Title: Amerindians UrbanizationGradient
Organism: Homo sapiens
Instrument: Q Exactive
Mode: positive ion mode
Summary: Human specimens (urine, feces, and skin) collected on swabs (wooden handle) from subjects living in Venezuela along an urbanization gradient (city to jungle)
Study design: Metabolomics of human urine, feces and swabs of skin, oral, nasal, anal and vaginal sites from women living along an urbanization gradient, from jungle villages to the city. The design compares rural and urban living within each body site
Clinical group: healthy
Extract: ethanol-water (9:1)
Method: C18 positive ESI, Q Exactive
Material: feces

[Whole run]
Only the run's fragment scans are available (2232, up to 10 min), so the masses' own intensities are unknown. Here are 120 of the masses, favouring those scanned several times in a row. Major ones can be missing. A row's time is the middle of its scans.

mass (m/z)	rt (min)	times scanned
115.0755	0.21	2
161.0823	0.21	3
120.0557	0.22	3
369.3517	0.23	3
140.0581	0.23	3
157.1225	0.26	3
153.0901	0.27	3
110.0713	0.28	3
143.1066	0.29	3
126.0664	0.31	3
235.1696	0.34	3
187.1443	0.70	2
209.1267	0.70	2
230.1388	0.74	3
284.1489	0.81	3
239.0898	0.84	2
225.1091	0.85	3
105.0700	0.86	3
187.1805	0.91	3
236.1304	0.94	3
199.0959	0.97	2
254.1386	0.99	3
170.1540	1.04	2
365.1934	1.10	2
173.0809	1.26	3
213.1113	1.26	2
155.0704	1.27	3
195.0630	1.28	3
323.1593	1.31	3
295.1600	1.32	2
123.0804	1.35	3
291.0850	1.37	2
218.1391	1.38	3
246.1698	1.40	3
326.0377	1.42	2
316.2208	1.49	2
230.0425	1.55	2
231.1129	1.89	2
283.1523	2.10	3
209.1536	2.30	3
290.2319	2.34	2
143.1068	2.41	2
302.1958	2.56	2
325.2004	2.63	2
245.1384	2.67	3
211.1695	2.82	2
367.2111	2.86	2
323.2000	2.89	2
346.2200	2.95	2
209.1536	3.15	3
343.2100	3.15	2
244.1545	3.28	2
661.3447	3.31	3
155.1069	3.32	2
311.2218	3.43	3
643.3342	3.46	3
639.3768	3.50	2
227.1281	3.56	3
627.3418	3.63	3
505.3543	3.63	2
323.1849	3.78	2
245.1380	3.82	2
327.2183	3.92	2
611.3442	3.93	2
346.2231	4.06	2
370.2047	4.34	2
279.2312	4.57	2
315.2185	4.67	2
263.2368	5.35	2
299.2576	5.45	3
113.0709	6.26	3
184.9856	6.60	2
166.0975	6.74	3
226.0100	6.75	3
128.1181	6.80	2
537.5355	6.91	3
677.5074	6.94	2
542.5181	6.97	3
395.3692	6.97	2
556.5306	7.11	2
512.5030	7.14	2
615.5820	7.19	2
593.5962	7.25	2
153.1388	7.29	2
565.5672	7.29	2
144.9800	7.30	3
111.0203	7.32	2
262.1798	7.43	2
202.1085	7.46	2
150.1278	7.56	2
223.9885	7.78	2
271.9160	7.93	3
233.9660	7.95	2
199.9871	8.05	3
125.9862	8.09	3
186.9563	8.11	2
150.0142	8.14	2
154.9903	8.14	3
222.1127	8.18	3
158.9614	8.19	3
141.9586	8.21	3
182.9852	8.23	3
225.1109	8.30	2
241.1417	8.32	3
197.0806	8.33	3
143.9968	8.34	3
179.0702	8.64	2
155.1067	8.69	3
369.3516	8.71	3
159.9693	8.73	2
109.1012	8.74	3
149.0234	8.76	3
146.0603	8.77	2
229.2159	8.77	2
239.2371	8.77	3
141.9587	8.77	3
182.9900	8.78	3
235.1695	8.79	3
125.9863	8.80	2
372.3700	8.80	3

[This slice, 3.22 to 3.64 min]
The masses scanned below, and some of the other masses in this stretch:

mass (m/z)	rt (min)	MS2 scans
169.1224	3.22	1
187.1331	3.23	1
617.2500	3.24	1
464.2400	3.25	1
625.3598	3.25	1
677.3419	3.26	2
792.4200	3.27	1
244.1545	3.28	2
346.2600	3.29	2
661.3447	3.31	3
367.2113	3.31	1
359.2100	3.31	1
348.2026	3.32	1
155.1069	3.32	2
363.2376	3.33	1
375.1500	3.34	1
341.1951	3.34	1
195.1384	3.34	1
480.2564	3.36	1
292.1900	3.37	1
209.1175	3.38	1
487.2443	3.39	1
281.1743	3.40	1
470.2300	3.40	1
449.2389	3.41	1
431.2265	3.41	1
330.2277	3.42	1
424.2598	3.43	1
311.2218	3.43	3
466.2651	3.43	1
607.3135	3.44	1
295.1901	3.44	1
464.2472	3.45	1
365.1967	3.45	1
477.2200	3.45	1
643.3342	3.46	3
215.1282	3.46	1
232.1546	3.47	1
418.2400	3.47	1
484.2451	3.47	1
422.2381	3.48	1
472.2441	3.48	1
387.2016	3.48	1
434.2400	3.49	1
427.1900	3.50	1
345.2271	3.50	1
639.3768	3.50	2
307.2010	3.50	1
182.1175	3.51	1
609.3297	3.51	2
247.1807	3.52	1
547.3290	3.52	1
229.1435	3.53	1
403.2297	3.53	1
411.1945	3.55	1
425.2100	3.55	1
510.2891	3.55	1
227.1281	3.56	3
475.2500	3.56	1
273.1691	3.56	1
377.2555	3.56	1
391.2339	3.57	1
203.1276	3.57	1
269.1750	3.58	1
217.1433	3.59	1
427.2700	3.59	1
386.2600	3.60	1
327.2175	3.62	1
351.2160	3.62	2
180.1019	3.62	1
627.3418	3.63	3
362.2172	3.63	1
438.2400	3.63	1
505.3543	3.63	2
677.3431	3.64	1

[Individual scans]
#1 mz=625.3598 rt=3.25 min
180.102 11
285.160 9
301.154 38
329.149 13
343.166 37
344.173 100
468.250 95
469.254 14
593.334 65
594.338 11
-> C34H49N4O7+; most likely C34H48N4O7 as [M+H]+. No structure assigned. Confidence 0.98. Likely class: Tetrapyrroles and derivatives.
Peaks: m/z 180.102 C10H14NO2+ | m/z 285.160 C17H21N2O2+ | m/z 301.154 C17H21N2O3+ | m/z 329.149 C18H21N2O4+ | m/z 343.166 C19H23N2O4+ | m/z 344.173 C19H24N2O4+• | m/z 468.250 C26H34N3O5+ (loss of C8H15NO2) | m/z 593.334 C33H45N4O6+ (loss of CH4O)

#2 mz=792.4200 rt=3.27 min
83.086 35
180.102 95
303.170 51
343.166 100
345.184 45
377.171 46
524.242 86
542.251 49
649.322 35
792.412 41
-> Fragments with one fitting formula: 83.086 C6H11+.

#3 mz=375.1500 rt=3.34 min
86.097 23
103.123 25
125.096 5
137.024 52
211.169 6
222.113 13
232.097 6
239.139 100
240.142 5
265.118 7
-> Fragments with one fitting formula: 103.123 C5H15N2+, 86.097 C5H12N+. Possible markers: 86.097 (leucine or isoleucine immonium).

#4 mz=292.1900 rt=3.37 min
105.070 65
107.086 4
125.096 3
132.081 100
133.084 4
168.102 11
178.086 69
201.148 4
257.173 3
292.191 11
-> C17H26NO3+; most likely C17H25NO3 as [M+H]+. No structure assigned. Confidence 0.96. Likely class: Carboxylic acids and derivatives.
Structure candidates for C17H25NO3 [M+H]+, most likely first: CCCCCC(=O)CC(NCCc1ccccc1)C(=O)O (in silico) (21%) | other (79%)
Peaks: m/z 105.070 C8H9+ (loss of C9H17NO3) | m/z 107.086 C8H11+ (loss of C9H15NO3) | m/z 132.081 C9H10N+ (loss of C8H16O3) | m/z 168.102 C9H14NO2+ (loss of C8H12O) | m/z 178.086 C10H12NO2+ (loss of C7H14O) | m/z 201.148 C11H21O3+ (loss of C6H5N) | m/z 292.191 precursor

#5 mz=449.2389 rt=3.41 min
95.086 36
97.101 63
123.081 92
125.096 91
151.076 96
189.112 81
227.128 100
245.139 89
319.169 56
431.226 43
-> The ion is C21H37O10+. This ion alone may not settle the call. Confidence 0.91.
Peaks: m/z 95.086 C7H11+ | m/z 97.101 C7H13+ | m/z 123.081 C8H11O+ | m/z 125.096 C8H13O+ | m/z 151.076 C9H11O2+ | m/z 189.112 C9H17O4+ | m/z 227.128 C12H19O4+ | m/z 245.139 C12H21O5+ | m/z 431.226 C21H35O9+ (loss of H2O)

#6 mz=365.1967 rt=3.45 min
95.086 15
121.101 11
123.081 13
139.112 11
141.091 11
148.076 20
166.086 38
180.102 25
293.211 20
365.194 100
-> Ion formula probably C20H29O6+. This scan alone may not settle the call. Confidence 0.88.
Structure candidates for C20H28O6 [M+H]+, most likely first: Amarolide, CC1CC(O)C(=O)C2(C)C1CC1OC(=O)CC3C(C)C(=O)C(O)C2C13C (7%) | CC12CCCC3(C)C1C(CC1(CO1)C31CCC3(COC(O)C3)O1)OC2=O (3%) | other (90%)
Peaks: m/z 95.086 C7H11+ | m/z 123.081 C8H11O+ | m/z 139.112 C9H15O+ | m/z 141.091 C8H13O2+ | m/z 293.211 C18H29O3+ (loss of C2O3) | m/z 365.194 precursor

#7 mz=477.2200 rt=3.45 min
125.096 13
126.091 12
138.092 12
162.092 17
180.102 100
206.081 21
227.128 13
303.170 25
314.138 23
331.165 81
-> No annotation.

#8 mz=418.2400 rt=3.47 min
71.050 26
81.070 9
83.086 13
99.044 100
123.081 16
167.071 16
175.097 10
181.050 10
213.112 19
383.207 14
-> C20H36NO8+; most likely C20H32O8 as [M+NH4]+. No structure assigned. Confidence 0.90.
Peaks: m/z 71.050 C4H7O+ | m/z 81.070 C6H9+ | m/z 83.086 C6H11+ | m/z 99.044 C5H7O2+ | m/z 123.081 C8H11O+ | m/z 167.071 C9H11O3+ | m/z 175.097 C8H15O4+ | m/z 181.050 C9H9O4+ | m/z 213.112 C11H17O4+ | m/z 383.207 C20H31O7+ (loss of H2O + NH3)

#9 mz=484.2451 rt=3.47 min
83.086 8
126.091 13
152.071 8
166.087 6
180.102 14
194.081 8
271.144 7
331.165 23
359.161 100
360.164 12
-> The ion is C26H34N3O6+. Confidence 0.98. Likely class: Tetrapyrroles and derivatives.
Peaks: m/z 83.086 C6H11+ | m/z 126.091 C7H12NO+ | m/z 152.071 C8H10NO2+ | m/z 166.087 C9H12NO2+ | m/z 180.102 C10H14NO2+ | m/z 194.081 C10H12NO3+ | m/z 271.144 C16H19N2O2+ | m/z 331.165 C18H23N2O4+ (loss of C8H11NO2) | m/z 359.161 C19H23N2O5+ (loss of C7H11NO)

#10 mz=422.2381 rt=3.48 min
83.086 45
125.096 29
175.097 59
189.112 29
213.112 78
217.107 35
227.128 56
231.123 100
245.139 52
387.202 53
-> Ion formula probably C19H36NO9+.
Peaks: m/z 83.086 C6H11+ | m/z 125.096 C8H13O+ | m/z 175.097 C8H15O4+ | m/z 189.112 C9H17O4+ | m/z 213.112 C11H17O4+ | m/z 217.107 C10H17O5+ | m/z 227.128 C12H19O4+ (loss of C7H17NO5) | m/z 231.123 C11H19O5+ (loss of C8H17NO4) | m/z 245.139 C12H21O5+ (loss of C7H15NO4) | m/z 387.202 C19H31O8+ (loss of H2O + NH3)

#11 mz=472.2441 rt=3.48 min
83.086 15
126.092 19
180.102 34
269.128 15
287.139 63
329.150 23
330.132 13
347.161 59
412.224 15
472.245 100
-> Ion formula probably C25H34N3O6+. Confidence 0.59.
Peaks: m/z 83.086 C6H11+ | m/z 126.092 C7H12NO+ | m/z 180.102 C10H14NO2+ | m/z 269.128 C16H17N2O2+ | m/z 287.139 C16H19N2O3+ (loss of C9H15NO3) | m/z 329.150 C18H21N2O4+ (loss of C7H13NO2) | m/z 330.132 C18H20NO5+ (loss of C7H14N2O) | m/z 347.161 C18H23N2O5+ (loss of C7H11NO) | m/z 412.224 C23H30N3O4+ (loss of C2H4O2) | m/z 472.245 precursor

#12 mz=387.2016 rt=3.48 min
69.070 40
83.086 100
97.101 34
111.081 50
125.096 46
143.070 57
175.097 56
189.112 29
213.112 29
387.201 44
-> C19H31O8+; most likely C19H30O8 as [M+H]+. No structure assigned. Confidence 0.77.
Peaks: m/z 69.070 C5H9+ | m/z 83.086 C6H11+ | m/z 97.101 C7H13+ | m/z 111.081 C7H11O+ | m/z 125.096 C8H13O+ | m/z 143.070 C7H11O3+ | m/z 175.097 C8H15O4+ | m/z 189.112 C9H17O4+ (loss of C10H14O4) | m/z 213.112 C11H17O4+ (loss of C8H14O4) | m/z 387.201 precursor

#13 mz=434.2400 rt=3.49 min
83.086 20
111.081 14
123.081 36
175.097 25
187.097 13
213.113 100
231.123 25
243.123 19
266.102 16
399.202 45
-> C20H36NO9+; most likely C20H32O9 as [M+NH4]+. No structure assigned. Confidence 0.96.
Peaks: m/z 83.086 C6H11+ | m/z 111.081 C7H11O+ | m/z 123.081 C8H11O+ | m/z 175.097 C8H15O4+ | m/z 187.097 C9H15O4+ | m/z 213.113 C11H17O4+ | m/z 231.123 C11H19O5+ | m/z 243.123 C12H19O5+ (loss of C8H17NO4) | m/z 399.202 C20H31O8+ (loss of H2O + NH3)

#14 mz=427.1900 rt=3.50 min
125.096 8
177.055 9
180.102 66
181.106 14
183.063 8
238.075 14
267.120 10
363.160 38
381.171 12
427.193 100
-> No annotation.

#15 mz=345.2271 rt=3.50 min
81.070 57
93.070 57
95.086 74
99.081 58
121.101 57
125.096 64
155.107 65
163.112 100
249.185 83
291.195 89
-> The ion is C18H33O6+. Confidence 0.94.
Peaks: m/z 81.070 C6H9+ | m/z 93.070 C7H9+ | m/z 95.086 C7H11+ | m/z 99.081 C6H11O+ | m/z 125.096 C8H13O+ | m/z 155.107 C9H15O2+ (loss of C9H18O4) | m/z 163.112 C11H15O+ | m/z 249.185 C16H25O2+ | m/z 291.195 C18H27O3+ (loss of 3 H2O)

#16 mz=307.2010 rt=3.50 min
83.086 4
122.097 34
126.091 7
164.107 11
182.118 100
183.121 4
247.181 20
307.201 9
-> Ion formula probably C17H27N2O3+. Confidence 0.51.
Peaks: m/z 83.086 C6H11+ | m/z 122.097 C8H12N+ (loss of C9H15NO3) | m/z 126.091 C7H12NO+ (loss of C10H15NO2) | m/z 164.107 C10H14NO+ (loss of C7H13NO2) | m/z 182.118 C10H16NO2+ (loss of C7H11NO) | m/z 247.181 C15H23N2O+ (loss of C2H4O2) | m/z 307.201 precursor

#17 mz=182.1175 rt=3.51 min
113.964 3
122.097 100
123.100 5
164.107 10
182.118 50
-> The ion is C10H16NO2+. Confidence 1.00.
Peaks: m/z 122.097 C8H12N+ (loss of C2H4O2) | m/z 164.107 C10H14NO+ (loss of H2O) | m/z 182.118 precursor

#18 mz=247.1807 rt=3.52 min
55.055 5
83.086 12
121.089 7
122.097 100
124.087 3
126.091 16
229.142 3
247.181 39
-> The ion is C15H23N2O+. Confidence 0.98.
Peaks: m/z 55.055 C4H7+ (loss of C11H16N2O) | m/z 83.086 C6H11+ (loss of C9H12N2O) | m/z 122.097 C8H12N+ (loss of C7H11NO) | m/z 126.091 C7H12NO+ (loss of C8H11N) | m/z 247.181 precursor

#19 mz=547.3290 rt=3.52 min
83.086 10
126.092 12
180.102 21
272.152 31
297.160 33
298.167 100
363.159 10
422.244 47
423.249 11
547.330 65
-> Ion formula probably C32H43N4O4+. This scan alone may not settle the call. Confidence 0.68.
Peaks: m/z 83.086 C6H11+ | m/z 126.092 C7H12NO+ | m/z 180.102 C10H14NO2+ | m/z 272.152 C16H20N2O2+• | m/z 297.160 C18H21N2O2+ | m/z 298.167 C18H22N2O2+• | m/z 363.159 C23H23O4+ (loss of C9H20N4) | m/z 422.244 C25H32N3O3+ (loss of C7H11NO) | m/z 547.330 precursor

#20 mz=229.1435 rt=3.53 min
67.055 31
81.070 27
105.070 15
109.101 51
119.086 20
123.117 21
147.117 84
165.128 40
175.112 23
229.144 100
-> [M+H]+ of C12H20O4. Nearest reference: FA 12:2;O2; the fit is partial. The places of the oxygens and of any double bond are not determined. Class: fatty acid.
Peaks: m/z 67.055 C5H7+ (loss of C7H14O4) | m/z 81.070 C6H9+ (loss of C6H12O4) | m/z 105.070 C8H9+ | m/z 109.101 C8H13+ (loss of C4H8O4) | m/z 119.086 C9H11+ | m/z 123.117 C9H15+ (loss of C3H6O4) | m/z 147.117 C11H15+ | m/z 165.128 C11H17O+ (loss of CH2O2 + H2O) | m/z 175.112 C12H15O+ (loss of 3 H2O) | m/z 229.144 precursor

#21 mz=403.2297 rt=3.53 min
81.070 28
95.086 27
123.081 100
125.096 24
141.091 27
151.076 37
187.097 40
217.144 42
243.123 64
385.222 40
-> Fragments with one fitting formula: 95.086 C7H11+, 81.070 C6H9+.

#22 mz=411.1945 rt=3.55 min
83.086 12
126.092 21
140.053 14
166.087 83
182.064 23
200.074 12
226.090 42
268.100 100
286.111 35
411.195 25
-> Ion formula probably C20H31N2O5S+. Confidence 0.59.
Peaks: m/z 83.086 C6H11+ | m/z 126.092 C7H12NO+ | m/z 140.053 C7H10NS+ | m/z 166.087 C9H12NO2+ | m/z 182.064 C9H12NOS+ | m/z 200.074 C9H14NO2S+ | m/z 226.090 C11H16NO2S+ (loss of C9H15NO3) | m/z 268.100 C13H18NO3S+ (loss of C7H13NO2) | m/z 286.111 C13H20NO4S+ (loss of C7H11NO) | m/z 411.195 precursor

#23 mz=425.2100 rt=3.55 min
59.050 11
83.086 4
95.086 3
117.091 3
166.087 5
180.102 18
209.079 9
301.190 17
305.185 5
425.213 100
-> Fragments with one fitting formula: 95.086 C7H11+, 83.086 C6H11+, 59.050 C3H7O+. Candidate ion formulas, none certain: C21H33N2O5S+, score 0.17.

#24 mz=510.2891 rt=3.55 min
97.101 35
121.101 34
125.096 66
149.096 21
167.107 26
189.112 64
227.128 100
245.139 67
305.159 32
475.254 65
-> C23H44NO11+; most likely C23H40O11 as [M+NH4]+. No structure assigned. Confidence 0.98.
Peaks: m/z 97.101 C7H13+ | m/z 125.096 C8H13O+ | m/z 149.096 C10H13O+ | m/z 167.107 C10H15O2+ | m/z 189.112 C9H17O4+ | m/z 227.128 C12H19O4+ | m/z 245.139 C12H21O5+ | m/z 305.159 C14H25O7+ | m/z 475.254 C23H39O10+ (loss of H2O + NH3)

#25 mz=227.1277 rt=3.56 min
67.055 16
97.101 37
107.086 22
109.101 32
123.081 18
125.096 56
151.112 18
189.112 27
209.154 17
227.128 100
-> The ion is C12H19O4+. Confidence 0.99.
Peaks: m/z 67.055 C5H7+ (loss of C7H12O4) | m/z 97.101 C7H13+ (loss of C5H6O4) | m/z 107.086 C8H11+ (loss of C4H8O4) | m/z 109.101 C8H13+ (loss of C4H6O4) | m/z 123.081 C8H11O+ (loss of C4H8O3) | m/z 125.096 C8H13O+ (loss of C4H6O3) | m/z 151.112 C10H15O+ (loss of C2H4O3) | m/z 189.112 C9H17O4+ (loss of C3H2) | m/z 227.128 precursor

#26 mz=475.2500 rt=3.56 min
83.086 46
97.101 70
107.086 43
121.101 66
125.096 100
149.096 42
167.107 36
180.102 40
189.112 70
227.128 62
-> Appears at about the same time as scan 24, and the two masses fit one molecule, C23H40O11, as [M+NH4]+ there and [M+H-H2O]+ here. Without that clue: Fragments with one fitting formula: 107.086 C8H11+, 97.101 C7H13+, 83.086 C6H11+.

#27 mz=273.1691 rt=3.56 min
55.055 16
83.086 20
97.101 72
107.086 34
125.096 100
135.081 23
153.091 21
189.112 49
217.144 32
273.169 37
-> Ion formula probably C14H25O5+. Confidence 0.85.
Peaks: m/z 55.055 C4H7+ | m/z 83.086 C6H11+ (loss of C8H14O5) | m/z 97.101 C7H13+ (loss of C7H12O5) | m/z 107.086 C8H11+ (loss of C6H14O5) | m/z 125.096 C8H13O+ (loss of C6H12O4) | m/z 135.081 C9H11O+ | m/z 153.091 C9H13O2+ (loss of C5H12O3) | m/z 189.112 C9H17O4+ (loss of C5H8O) | m/z 217.144 C11H21O4+ (loss of C3H4O) | m/z 273.169 precursor

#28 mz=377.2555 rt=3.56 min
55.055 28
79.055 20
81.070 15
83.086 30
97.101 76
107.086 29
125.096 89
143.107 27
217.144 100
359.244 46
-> Ion formula probably C19H37O7+.
Peaks: m/z 55.055 C4H7+ | m/z 79.055 C6H7+ | m/z 81.070 C6H9+ | m/z 83.086 C6H11+ | m/z 97.101 C7H13+ | m/z 107.086 C8H11+ | m/z 125.096 C8H13O+ | m/z 143.107 C8H15O2+ | m/z 217.144 C11H21O4+ (loss of C8H16O3) | m/z 359.244 C19H35O6+ (loss of H2O)

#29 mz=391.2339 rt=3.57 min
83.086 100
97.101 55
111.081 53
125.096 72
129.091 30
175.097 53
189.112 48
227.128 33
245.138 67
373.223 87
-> Ion formula probably C19H35O8+.
Peaks: m/z 83.086 C6H11+ | m/z 97.101 C7H13+ | m/z 111.081 C7H11O+ | m/z 125.096 C8H13O+ | m/z 129.091 C7H13O2+ | m/z 175.097 C8H15O4+ | m/z 189.112 C9H17O4+ | m/z 227.128 C12H19O4+ (loss of C7H16O4) | m/z 245.138 C12H21O5+ (loss of C7H14O3) | m/z 373.223 C19H33O7+ (loss of H2O)

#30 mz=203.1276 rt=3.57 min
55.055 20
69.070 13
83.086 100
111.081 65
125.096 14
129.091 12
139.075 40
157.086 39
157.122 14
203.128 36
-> The ion is C10H19O4+. Confidence 1.00. Likely class: Fatty Acyls.
Peaks: m/z 55.055 C4H7+ (loss of C6H12O4) | m/z 69.070 C5H9+ (loss of C5H10O4) | m/z 83.086 C6H11+ (loss of C4H8O4) | m/z 111.081 C7H11O+ (loss of C3H8O3) | m/z 125.096 C8H13O+ (loss of C2H6O3) | m/z 129.091 C7H13O2+ (loss of C3H6O2) | m/z 139.075 C8H11O2+ | m/z 157.086 C8H13O3+ (loss of C2H6O) | m/z 157.122 C9H17O2+ (loss of CH2O2) | m/z 203.128 precursor

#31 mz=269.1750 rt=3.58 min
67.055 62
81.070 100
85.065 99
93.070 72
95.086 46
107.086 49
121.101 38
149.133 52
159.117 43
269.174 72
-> The ion is C15H25O4+. Confidence 1.00.
Peaks: m/z 67.055 C5H7+ | m/z 81.070 C6H9+ (loss of C9H16O4) | m/z 85.065 C5H9O+ (loss of C10H16O3) | m/z 93.070 C7H9+ (loss of C8H16O4) | m/z 95.086 C7H11+ (loss of C8H14O4) | m/z 107.086 C8H11+ (loss of C7H14O4) | m/z 149.133 C11H17+ (loss of C4H8O4) | m/z 159.117 C12H15+ | m/z 269.174 precursor

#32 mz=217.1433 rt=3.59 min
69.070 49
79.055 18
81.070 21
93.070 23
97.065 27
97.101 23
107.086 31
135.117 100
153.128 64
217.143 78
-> The ion is C11H21O4+. Confidence 1.00.
Peaks: m/z 69.070 C5H9+ (loss of C6H12O4) | m/z 79.055 C6H7+ | m/z 81.070 C6H9+ (loss of C5H12O4) | m/z 93.070 C7H9+ | m/z 97.065 C6H9O+ (loss of C5H12O3) | m/z 97.101 C7H13+ (loss of C4H8O4) | m/z 107.086 C8H11+ | m/z 135.117 C10H15+ | m/z 153.128 C10H17O+ (loss of CH2O2 + H2O) | m/z 217.143 precursor

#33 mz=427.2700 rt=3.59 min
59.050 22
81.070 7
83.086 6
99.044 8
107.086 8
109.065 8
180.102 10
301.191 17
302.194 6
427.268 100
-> Fragments with one fitting formula: 107.086 C8H11+, 83.086 C6H11+, 81.070 C6H9+, 59.050 C3H7O+. Candidate ion formulas, none certain: C24H35N4O3+, score 0.10.

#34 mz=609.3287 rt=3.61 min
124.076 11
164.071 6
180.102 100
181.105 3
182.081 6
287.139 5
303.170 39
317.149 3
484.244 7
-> C33H45N4O7+; most likely C33H44N4O7 as [M+H]+. No structure assigned. Confidence 0.87. Likely class: Tetrapyrroles and derivatives.
Peaks: m/z 124.076 C7H10NO+ | m/z 164.071 C9H10NO2+ | m/z 180.102 C10H14NO2+ | m/z 182.081 C9H12NO3+ | m/z 287.139 C16H19N2O3+ | m/z 303.170 C17H23N2O3+ | m/z 484.244 C26H34N3O6+ (loss of C7H11NO)

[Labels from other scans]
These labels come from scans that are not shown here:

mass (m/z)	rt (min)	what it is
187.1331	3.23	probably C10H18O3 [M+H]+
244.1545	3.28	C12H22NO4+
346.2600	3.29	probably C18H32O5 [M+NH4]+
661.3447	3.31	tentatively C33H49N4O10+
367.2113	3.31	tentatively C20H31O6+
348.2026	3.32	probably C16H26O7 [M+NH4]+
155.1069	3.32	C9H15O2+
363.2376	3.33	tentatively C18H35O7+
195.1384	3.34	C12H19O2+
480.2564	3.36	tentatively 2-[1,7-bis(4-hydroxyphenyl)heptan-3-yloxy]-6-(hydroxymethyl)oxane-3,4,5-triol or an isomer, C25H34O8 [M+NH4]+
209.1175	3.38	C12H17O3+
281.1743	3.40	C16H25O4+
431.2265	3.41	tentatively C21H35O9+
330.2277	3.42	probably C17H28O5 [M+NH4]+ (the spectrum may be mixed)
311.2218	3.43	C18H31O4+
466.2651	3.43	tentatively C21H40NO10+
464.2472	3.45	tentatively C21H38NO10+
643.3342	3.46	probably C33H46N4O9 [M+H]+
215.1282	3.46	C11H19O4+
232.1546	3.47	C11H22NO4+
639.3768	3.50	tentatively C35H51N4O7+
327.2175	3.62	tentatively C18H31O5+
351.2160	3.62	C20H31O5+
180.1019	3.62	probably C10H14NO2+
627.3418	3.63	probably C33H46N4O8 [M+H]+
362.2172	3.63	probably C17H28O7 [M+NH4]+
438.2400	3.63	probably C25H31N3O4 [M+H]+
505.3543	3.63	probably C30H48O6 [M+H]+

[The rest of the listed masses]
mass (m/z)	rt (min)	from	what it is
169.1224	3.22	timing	probably [M+H-H2O]+ of the molecule that gives 187.1331 (C10H18O3)
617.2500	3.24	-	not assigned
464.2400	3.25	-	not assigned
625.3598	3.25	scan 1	probably C34H48N4O7 [M+H]+
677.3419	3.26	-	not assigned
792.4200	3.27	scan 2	not assigned
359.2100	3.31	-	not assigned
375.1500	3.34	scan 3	not assigned
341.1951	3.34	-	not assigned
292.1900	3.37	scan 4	probably C17H25NO3 [M+H]+
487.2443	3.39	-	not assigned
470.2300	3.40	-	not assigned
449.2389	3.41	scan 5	probably C21H37O10+
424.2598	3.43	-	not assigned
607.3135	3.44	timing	probably [M+H-2H2O]+ of the molecule that gives 643.3342 (C33H46N4O9)
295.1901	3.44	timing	probably [M+H-H2O]+ of the molecule that gives 330.2277 (C17H28O5)
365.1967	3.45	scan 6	tentatively C20H29O6+
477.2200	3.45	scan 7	not assigned
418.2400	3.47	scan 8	probably C20H32O8 [M+NH4]+
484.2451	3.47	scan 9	C26H34N3O6+
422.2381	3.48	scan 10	tentatively C19H36NO9+
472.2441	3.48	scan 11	tentatively C25H34N3O6+
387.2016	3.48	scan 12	probably C19H30O8 [M+H]+
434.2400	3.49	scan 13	probably C20H32O9 [M+NH4]+
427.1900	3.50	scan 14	not assigned
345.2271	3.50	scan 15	C18H33O6+
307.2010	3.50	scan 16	tentatively C17H27N2O3+
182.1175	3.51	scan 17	C10H16NO2+
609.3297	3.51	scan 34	probably C33H44N4O7 [M+H]+
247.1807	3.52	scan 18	C15H23N2O+
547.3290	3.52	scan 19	tentatively C32H43N4O4+
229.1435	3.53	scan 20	tentatively FA 12:2;O2 or an isomer, C12H20O4 [M+H]+
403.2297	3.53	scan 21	not assigned
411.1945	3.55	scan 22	tentatively C20H31N2O5S+
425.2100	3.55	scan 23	not assigned
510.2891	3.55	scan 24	probably C23H40O11 [M+NH4]+
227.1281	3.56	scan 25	C12H19O4+
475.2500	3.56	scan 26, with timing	probably [M+H-H2O]+ of the molecule that gives 510.2891 (C23H40O11)
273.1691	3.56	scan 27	tentatively C14H25O5+
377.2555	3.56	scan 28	tentatively C19H37O7+
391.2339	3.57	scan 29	tentatively C19H35O8+
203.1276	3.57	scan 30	C10H19O4+
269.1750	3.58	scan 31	C15H25O4+
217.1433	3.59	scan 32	C11H21O4+
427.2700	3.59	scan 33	not assigned
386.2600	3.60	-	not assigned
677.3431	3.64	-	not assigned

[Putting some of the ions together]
- At 3.23 min, 2 masses probably come from one molecule, C10H18O3: 187.1331 [M+H]+ and 169.1224 [M+H-H2O]+.
- At 3.42 min, 2 masses probably come from one molecule, C17H28O5: 330.2277 [M+NH4]+ and 295.1901 [M+H-H2O]+.
- At 3.46 min, 2 masses probably come from one molecule, C33H46N4O9: 643.3342 [M+H]+ and 607.3135 [M+H-2H2O]+.
- At 3.55 min, 2 masses probably come from one molecule, C23H40O11: 510.2891 [M+NH4]+ and 475.2500 [M+H-H2O]+.